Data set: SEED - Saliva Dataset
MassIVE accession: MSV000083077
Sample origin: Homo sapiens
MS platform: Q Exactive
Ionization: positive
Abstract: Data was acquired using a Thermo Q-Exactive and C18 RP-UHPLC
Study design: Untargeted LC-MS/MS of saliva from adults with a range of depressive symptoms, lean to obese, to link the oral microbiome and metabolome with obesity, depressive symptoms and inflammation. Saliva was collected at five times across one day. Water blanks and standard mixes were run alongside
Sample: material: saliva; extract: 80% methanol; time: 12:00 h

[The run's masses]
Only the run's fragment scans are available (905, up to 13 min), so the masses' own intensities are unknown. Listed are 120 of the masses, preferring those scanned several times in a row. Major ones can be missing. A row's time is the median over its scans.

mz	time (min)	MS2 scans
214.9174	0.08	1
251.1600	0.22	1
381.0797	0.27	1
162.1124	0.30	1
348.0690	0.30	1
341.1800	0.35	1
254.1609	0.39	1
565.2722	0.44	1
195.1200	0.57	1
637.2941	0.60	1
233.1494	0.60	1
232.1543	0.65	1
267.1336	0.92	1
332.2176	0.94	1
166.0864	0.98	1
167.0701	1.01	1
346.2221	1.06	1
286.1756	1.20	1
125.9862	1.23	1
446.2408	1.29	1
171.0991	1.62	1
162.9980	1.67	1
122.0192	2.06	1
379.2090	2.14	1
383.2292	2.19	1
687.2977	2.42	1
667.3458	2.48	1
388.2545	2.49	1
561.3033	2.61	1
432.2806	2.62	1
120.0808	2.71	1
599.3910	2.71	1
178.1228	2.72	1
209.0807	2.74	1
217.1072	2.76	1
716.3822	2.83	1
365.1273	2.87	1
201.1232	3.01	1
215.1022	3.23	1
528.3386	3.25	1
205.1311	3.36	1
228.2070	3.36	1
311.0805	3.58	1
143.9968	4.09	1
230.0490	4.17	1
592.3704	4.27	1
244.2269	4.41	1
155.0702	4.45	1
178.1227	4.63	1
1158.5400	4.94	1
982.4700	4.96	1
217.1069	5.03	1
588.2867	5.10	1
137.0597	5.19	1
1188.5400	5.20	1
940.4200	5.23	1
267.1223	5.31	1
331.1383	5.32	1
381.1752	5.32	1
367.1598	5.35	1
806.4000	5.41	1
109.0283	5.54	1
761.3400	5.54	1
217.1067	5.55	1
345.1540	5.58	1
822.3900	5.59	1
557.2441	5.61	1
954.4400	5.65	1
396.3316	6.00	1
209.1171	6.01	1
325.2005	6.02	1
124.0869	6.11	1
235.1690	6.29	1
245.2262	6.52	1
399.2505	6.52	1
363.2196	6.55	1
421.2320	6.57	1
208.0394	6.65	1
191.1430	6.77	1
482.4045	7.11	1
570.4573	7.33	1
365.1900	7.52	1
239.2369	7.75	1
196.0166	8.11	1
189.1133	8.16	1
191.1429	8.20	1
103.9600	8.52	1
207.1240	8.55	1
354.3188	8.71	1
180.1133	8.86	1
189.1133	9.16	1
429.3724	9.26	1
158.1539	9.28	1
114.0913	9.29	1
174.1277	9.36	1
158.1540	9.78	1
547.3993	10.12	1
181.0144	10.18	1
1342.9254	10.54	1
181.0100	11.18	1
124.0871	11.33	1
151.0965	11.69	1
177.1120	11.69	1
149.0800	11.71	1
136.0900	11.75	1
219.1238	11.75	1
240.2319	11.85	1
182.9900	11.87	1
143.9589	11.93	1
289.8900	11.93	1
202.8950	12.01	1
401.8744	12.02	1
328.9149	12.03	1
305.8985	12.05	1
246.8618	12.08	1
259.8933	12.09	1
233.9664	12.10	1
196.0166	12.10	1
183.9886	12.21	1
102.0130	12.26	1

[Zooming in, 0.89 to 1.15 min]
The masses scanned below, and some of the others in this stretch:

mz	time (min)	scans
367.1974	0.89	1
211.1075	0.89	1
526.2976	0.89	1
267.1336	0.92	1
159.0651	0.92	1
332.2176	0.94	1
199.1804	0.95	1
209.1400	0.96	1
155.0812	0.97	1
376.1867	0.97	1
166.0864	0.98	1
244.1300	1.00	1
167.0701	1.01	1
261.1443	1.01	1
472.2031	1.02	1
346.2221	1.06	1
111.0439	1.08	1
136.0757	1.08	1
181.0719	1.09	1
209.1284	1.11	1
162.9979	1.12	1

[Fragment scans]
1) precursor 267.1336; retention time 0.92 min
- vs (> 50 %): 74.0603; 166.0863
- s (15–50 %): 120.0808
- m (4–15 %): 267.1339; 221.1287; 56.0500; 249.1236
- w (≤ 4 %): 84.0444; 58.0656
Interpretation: [M+H]+ of H-Thr-Phe-OH (C13H18N2O4); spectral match. CC(O)C(N)C(=O)NC(Cc1ccccc1)C(=O)O. Belongs to Organic acids and derivatives > Carboxylic acids and derivatives.
Peak assignments:
56.0500 C3H6N+
58.0656 C3H8N+
74.0603 C3H8NO+ (C10H11NO3 lost)
84.0444 C4H6NO+ (C9H13NO3 lost)
120.0808 C8H10N+ phenylalanine immonium
166.0863 C9H12NO2+ from *NC(Cc1ccccc1)C(=O)O
221.1287 C12H17N2O2+ (CH2O2 lost)
249.1236 C13H17N2O3+ (H2O lost)
267.1339 C13H19N2O4+ (precursor)

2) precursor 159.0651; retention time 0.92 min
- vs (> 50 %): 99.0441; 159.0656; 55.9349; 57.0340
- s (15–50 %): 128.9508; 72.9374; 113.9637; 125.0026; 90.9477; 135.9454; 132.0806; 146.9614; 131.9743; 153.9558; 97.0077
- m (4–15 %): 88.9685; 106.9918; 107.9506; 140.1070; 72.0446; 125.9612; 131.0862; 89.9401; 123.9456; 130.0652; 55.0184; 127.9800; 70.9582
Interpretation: Best ion formula, uncertain: C7H11O4+. This scan alone may not settle the call. Some main peaks are unassigned, so the spectrum may be mixed.

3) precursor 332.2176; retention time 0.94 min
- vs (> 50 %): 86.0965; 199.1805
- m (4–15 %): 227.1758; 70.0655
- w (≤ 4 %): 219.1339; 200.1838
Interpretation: Likely formula C15H29N3O5 ([M+H]+, ion C15H30N3O5+). Class: Polypeptides.
Possible structures for C15H29N3O5 [M+H]+ (probability):
Ile-Ile-Ser, CCC(C)C(N)C(=O)NC(C(=O)NC(CO)C(=O)O)C(C)CC (0.09)
Ile-Leu-Ser, CCC(C)C(N)C(=O)NC(CC(C)C)C(=O)NC(CO)C(=O)O (0.08)
Leu-Ile-Ser, CCC(C)C(NC(=O)C(N)CC(C)C)C(=O)NC(CO)C(=O)O (0.07)
Leu-Leu-Ser, CC(C)CC(N)C(=O)NC(CC(C)C)C(=O)NC(CO)C(=O)O (0.05)
not listed (0.71)
Peak assignments:
70.0655 C4H8N+
86.0965 C5H12N+
199.1805 C11H23N2O+ (C4H7NO4 lost)
227.1758 C12H23N2O2+ (C3H7NO3 lost)

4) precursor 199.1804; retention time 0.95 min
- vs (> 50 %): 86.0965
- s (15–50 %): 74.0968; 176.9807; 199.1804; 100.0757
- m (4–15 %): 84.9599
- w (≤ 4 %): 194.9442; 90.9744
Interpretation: Ion formula C11H23N2O+; adduct and structure open.
Peak assignments:
74.0968 C4H12N+ (C7H11NO lost)
86.0965 C5H12N+ (C6H11NO lost)
100.0757 C5H10NO+ (C6H13N lost)
199.1804 C11H23N2O+ (precursor)

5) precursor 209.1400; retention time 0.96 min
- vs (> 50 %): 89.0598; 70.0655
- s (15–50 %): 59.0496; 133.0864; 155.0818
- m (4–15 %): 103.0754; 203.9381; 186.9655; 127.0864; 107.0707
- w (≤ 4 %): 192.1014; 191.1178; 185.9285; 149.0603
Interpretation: Low-mass fragments fit 133.0864 C6H13O3+, 127.0864 C6H11N2O+, 103.0754 C5H11O2+, 89.0598 C4H9O2+, 70.0655 C4H8N+, 59.0496 C3H7O+. Often a marker: 133.0864 (polyethylene glycol unit), 89.0598 (polyethylene glycol unit), 70.0655 (proline immonium); isomers are possible.

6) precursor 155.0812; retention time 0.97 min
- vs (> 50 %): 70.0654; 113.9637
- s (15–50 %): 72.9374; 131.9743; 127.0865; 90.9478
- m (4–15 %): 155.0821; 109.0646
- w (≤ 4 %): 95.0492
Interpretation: [M+H]+ of C7H10N2O2; probably Cyclo-prolylglycine, O=C1NCC(=O)N2CCCC12 or a near isomer. Some main peaks are unassigned, so the spectrum may be mixed.

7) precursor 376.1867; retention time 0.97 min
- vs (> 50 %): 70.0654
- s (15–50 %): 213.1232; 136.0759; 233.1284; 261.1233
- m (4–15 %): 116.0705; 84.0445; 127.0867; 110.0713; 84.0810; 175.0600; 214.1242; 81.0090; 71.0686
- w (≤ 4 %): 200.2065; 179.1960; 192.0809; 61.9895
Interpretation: [M+H]+ of C19H25N3O5; probably Tyr-Pro-Pro, NC(Cc1ccc(O)cc1)C(=O)N1CCCC1C(=O)N1CCCC1C(=O)O or a near isomer. Class: Polypeptides.
Peak assignments:
70.0654 C4H8N+
81.0090 C3HN2O+
84.0445 C4H6NO+
84.0810 C5H10N+
110.0713 C5H8N3+
116.0705 C5H10NO2+
127.0867 C6H11N2O+
136.0759 C8H10NO+
175.0600 C7H11O5+
213.1232 C10H17N2O3+ (C9H9NO2 lost)
233.1284 C13H17N2O2+ (C6H9NO3 lost)
261.1233 C14H17N2O3+ (C5H9NO2 lost)

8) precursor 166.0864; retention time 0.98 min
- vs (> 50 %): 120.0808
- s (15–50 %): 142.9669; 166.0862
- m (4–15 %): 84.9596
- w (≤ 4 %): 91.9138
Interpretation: Ion formula C9H12NO2+; adduct and structure open. Class: Carboxylic acids and derivatives.
Peak assignments:
120.0808 C8H10N+ (CH2O2 lost)
166.0862 C9H12NO2+ (precursor)

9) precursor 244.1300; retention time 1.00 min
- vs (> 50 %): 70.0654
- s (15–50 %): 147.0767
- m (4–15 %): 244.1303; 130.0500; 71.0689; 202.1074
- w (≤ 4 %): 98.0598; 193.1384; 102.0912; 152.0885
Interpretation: [M+H]+ of C10H17N3O4; probably Pro-Gln, NC(=O)CCC(NC(=O)C1CCCN1)C(=O)O or a near isomer. Class: Carboxylic acids and derivatives.
Peak assignments:
70.0654 C4H8N+ (C6H10N2O4 lost)
130.0500 C5H8NO3+ (C5H10N2O lost)
147.0767 C5H11N2O3+ (C5H7NO lost)
202.1074 C9H16NO4+ (CH2N2 lost)
244.1303 C10H18N3O4+ (precursor)

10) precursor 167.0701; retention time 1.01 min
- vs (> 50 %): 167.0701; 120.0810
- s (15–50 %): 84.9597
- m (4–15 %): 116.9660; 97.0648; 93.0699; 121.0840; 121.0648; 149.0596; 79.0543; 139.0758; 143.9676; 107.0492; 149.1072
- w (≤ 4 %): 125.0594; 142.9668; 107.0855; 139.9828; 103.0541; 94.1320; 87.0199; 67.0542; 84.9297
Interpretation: Precursor loses CH2O2 to 121.0648, C2H2O3 to 93.0699. Low-mass fragments fit 139.0758 C8H11O2+, 121.0648 C8H9O+, 107.0855 C8H11+, 107.0492 C7H7O+, 97.0648 C6H9O+, 93.0699 C7H9+, 79.0543 C6H7+.

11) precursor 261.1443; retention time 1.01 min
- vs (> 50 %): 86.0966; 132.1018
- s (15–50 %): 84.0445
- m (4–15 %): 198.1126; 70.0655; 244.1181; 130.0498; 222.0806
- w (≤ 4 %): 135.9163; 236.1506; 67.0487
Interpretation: [M+H]+ of gamma-Glutamylleucine (C11H20N2O5); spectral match. CC(C)CC(N=C(O)CCC(N)C(=O)O)C(=O)O Regioisomers cannot be ruled out by MS2.
Peak assignments:
84.0445 C4H6NO+ (C7H15NO4 lost)
86.0966 C5H12N+ (C6H9NO5 lost)
130.0498 C5H8NO3+ (C6H13NO2 lost)
132.1018 C6H14NO2+ (C5H7NO3 lost)
198.1126 C10H16NO3+ (CH5NO2 lost)
244.1181 C11H18NO5+ (NH3 lost)

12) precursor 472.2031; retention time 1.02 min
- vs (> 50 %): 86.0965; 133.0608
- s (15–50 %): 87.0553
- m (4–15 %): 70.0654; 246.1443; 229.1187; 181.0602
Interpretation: Best ion formula, uncertain: C19H30N5O9+.
Possible structures for C19H29N5O9 [M+H]+ (probability):
CC(C)CC(NC(=O)C(CC(=O)O)NC(=O)C1CCC(=O)N1)C(=O)NC(CC(N)=O)C(=O)O (in silico) (0.15)
not listed (0.85)
Peak assignments:
70.0654 C4H8N+
86.0965 C5H12N+
87.0553 C3H7N2O+
133.0608 C4H9N2O3+
181.0602 C8H9N2O3+
229.1187 C10H17N2O4+
246.1443 C10H20N3O4+

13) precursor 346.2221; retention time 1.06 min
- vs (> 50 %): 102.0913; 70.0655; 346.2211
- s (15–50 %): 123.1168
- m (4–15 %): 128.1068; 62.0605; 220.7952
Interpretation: Best ion formula, uncertain: C17H32NO6+. This scan alone may not settle the call.
Peak assignments:
62.0605 C2H8NO+
70.0655 C4H8N+
102.0913 C5H12NO+
123.1168 C9H15+
128.1068 C7H14NO+
346.2211 C17H32NO6+ (precursor)

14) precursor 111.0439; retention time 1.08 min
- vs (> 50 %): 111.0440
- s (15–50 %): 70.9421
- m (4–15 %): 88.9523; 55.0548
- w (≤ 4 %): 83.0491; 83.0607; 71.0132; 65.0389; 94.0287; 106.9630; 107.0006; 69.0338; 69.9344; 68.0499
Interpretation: Likely formula C6H6O2 ([M+H]+, ion C6H7O2+).

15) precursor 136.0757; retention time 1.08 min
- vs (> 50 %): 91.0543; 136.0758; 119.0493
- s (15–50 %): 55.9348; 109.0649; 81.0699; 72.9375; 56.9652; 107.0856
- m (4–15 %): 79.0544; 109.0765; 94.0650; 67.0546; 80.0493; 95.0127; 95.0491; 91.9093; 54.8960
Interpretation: Ion formula C8H10NO+; adduct and structure open.
Peak assignments:
67.0546 C5H7+ (C3H3NO lost)
79.0544 C6H7+ (C2H3NO lost)
80.0493 C5H6N+ (C3H4O lost)
81.0699 C6H9+ (C2HNO lost)
91.0543 C7H7+ (CH3NO lost)
94.0650 C6H8N+ (C2H2O lost)
95.0491 C6H7O+ (C2H3N lost)
109.0649 C7H9O+ (HCN lost)
119.0493 C8H7O+ (NH3 lost)
136.0758 C8H10NO+ (precursor)

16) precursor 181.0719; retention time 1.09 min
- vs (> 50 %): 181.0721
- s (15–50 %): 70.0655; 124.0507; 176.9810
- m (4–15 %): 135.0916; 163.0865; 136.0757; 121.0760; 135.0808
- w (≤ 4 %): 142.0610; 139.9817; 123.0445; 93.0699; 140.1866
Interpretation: Tentatively Theophylline, Cn1c(=O)c2[nH]cnc2n(C)c1=O (C7H8N4O2, [M+H]+).

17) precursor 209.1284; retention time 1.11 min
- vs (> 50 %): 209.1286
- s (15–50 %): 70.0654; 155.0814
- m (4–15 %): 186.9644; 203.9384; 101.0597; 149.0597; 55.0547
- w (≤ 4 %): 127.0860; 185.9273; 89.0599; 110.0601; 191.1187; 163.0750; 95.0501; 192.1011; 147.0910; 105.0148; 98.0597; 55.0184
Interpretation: Ion formula C11H17N2O2+; adduct and structure open.
Peak assignments:
55.0184 C3H3O+ (C8H14N2O lost)
55.0547 C4H7+ (C7H10N2O2 lost)
70.0654 C4H8N+ (C7H9NO2 lost)
95.0501 C6H7O+ (C5H10N2O lost)
98.0597 C5H8NO+ (C6H9NO lost)
101.0597 C5H9O2+ (C6H8N2 lost)
110.0601 C6H8NO+ (C5H9NO lost)
127.0860 C6H11N2O+ (C5H6O lost)
147.0910 C9H11N2+ (C2H6O2 lost)
149.0597 C9H9O2+ (C2H8N2 lost)
155.0814 C7H11N2O2+ (C4H6 lost)
163.0750 C10H11O2+ (CH6N2 lost)
191.1187 C11H15N2O+ (H2O lost)
192.1011 C11H14NO2+ (NH3 lost)
209.1286 C11H17N2O2+ (precursor)

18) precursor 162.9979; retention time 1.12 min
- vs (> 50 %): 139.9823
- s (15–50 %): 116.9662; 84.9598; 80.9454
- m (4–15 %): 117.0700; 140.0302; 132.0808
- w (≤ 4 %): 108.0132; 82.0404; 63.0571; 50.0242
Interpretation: Likely inorganic or metal-containing ion.

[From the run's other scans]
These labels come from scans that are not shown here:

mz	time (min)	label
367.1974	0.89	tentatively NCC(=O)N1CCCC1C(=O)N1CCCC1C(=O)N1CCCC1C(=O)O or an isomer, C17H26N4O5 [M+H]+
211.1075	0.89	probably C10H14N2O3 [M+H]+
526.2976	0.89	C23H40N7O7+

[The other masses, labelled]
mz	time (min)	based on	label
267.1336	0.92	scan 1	putatively H-Thr-Phe-OH, C13H18N2O4 [M+H]+
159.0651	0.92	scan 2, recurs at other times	tentatively C7H11O4+ (the spectrum may be mixed) (perhaps background, or a peak's tail)
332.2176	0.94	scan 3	probably C15H29N3O5 [M+H]+
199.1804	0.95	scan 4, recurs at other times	C11H23N2O+ (perhaps background, or a peak's tail)
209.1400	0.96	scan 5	not assigned
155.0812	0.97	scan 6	likely Cyclo-prolylglycine or an isomer, C7H10N2O2 [M+H]+ (the spectrum may be mixed)
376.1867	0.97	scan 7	likely Tyr-Pro-Pro or an isomer, C19H25N3O5 [M+H]+
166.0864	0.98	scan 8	C9H12NO2+
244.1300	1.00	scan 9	likely Pro-Gln or an isomer, C10H17N3O4 [M+H]+
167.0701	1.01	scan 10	not assigned
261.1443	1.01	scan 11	putatively gamma-Glutamylleucine or an isomer, C11H20N2O5 [M+H]+
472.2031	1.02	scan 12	tentatively C19H30N5O9+
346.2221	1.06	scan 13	tentatively C17H32NO6+
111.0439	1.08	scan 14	probably C6H6O2 [M+H]+
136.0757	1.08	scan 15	C8H10NO+
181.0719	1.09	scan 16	tentatively Theophylline, C7H8N4O2 [M+H]+
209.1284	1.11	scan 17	C11H17N2O2+
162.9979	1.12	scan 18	probably an inorganic or metal-containing ion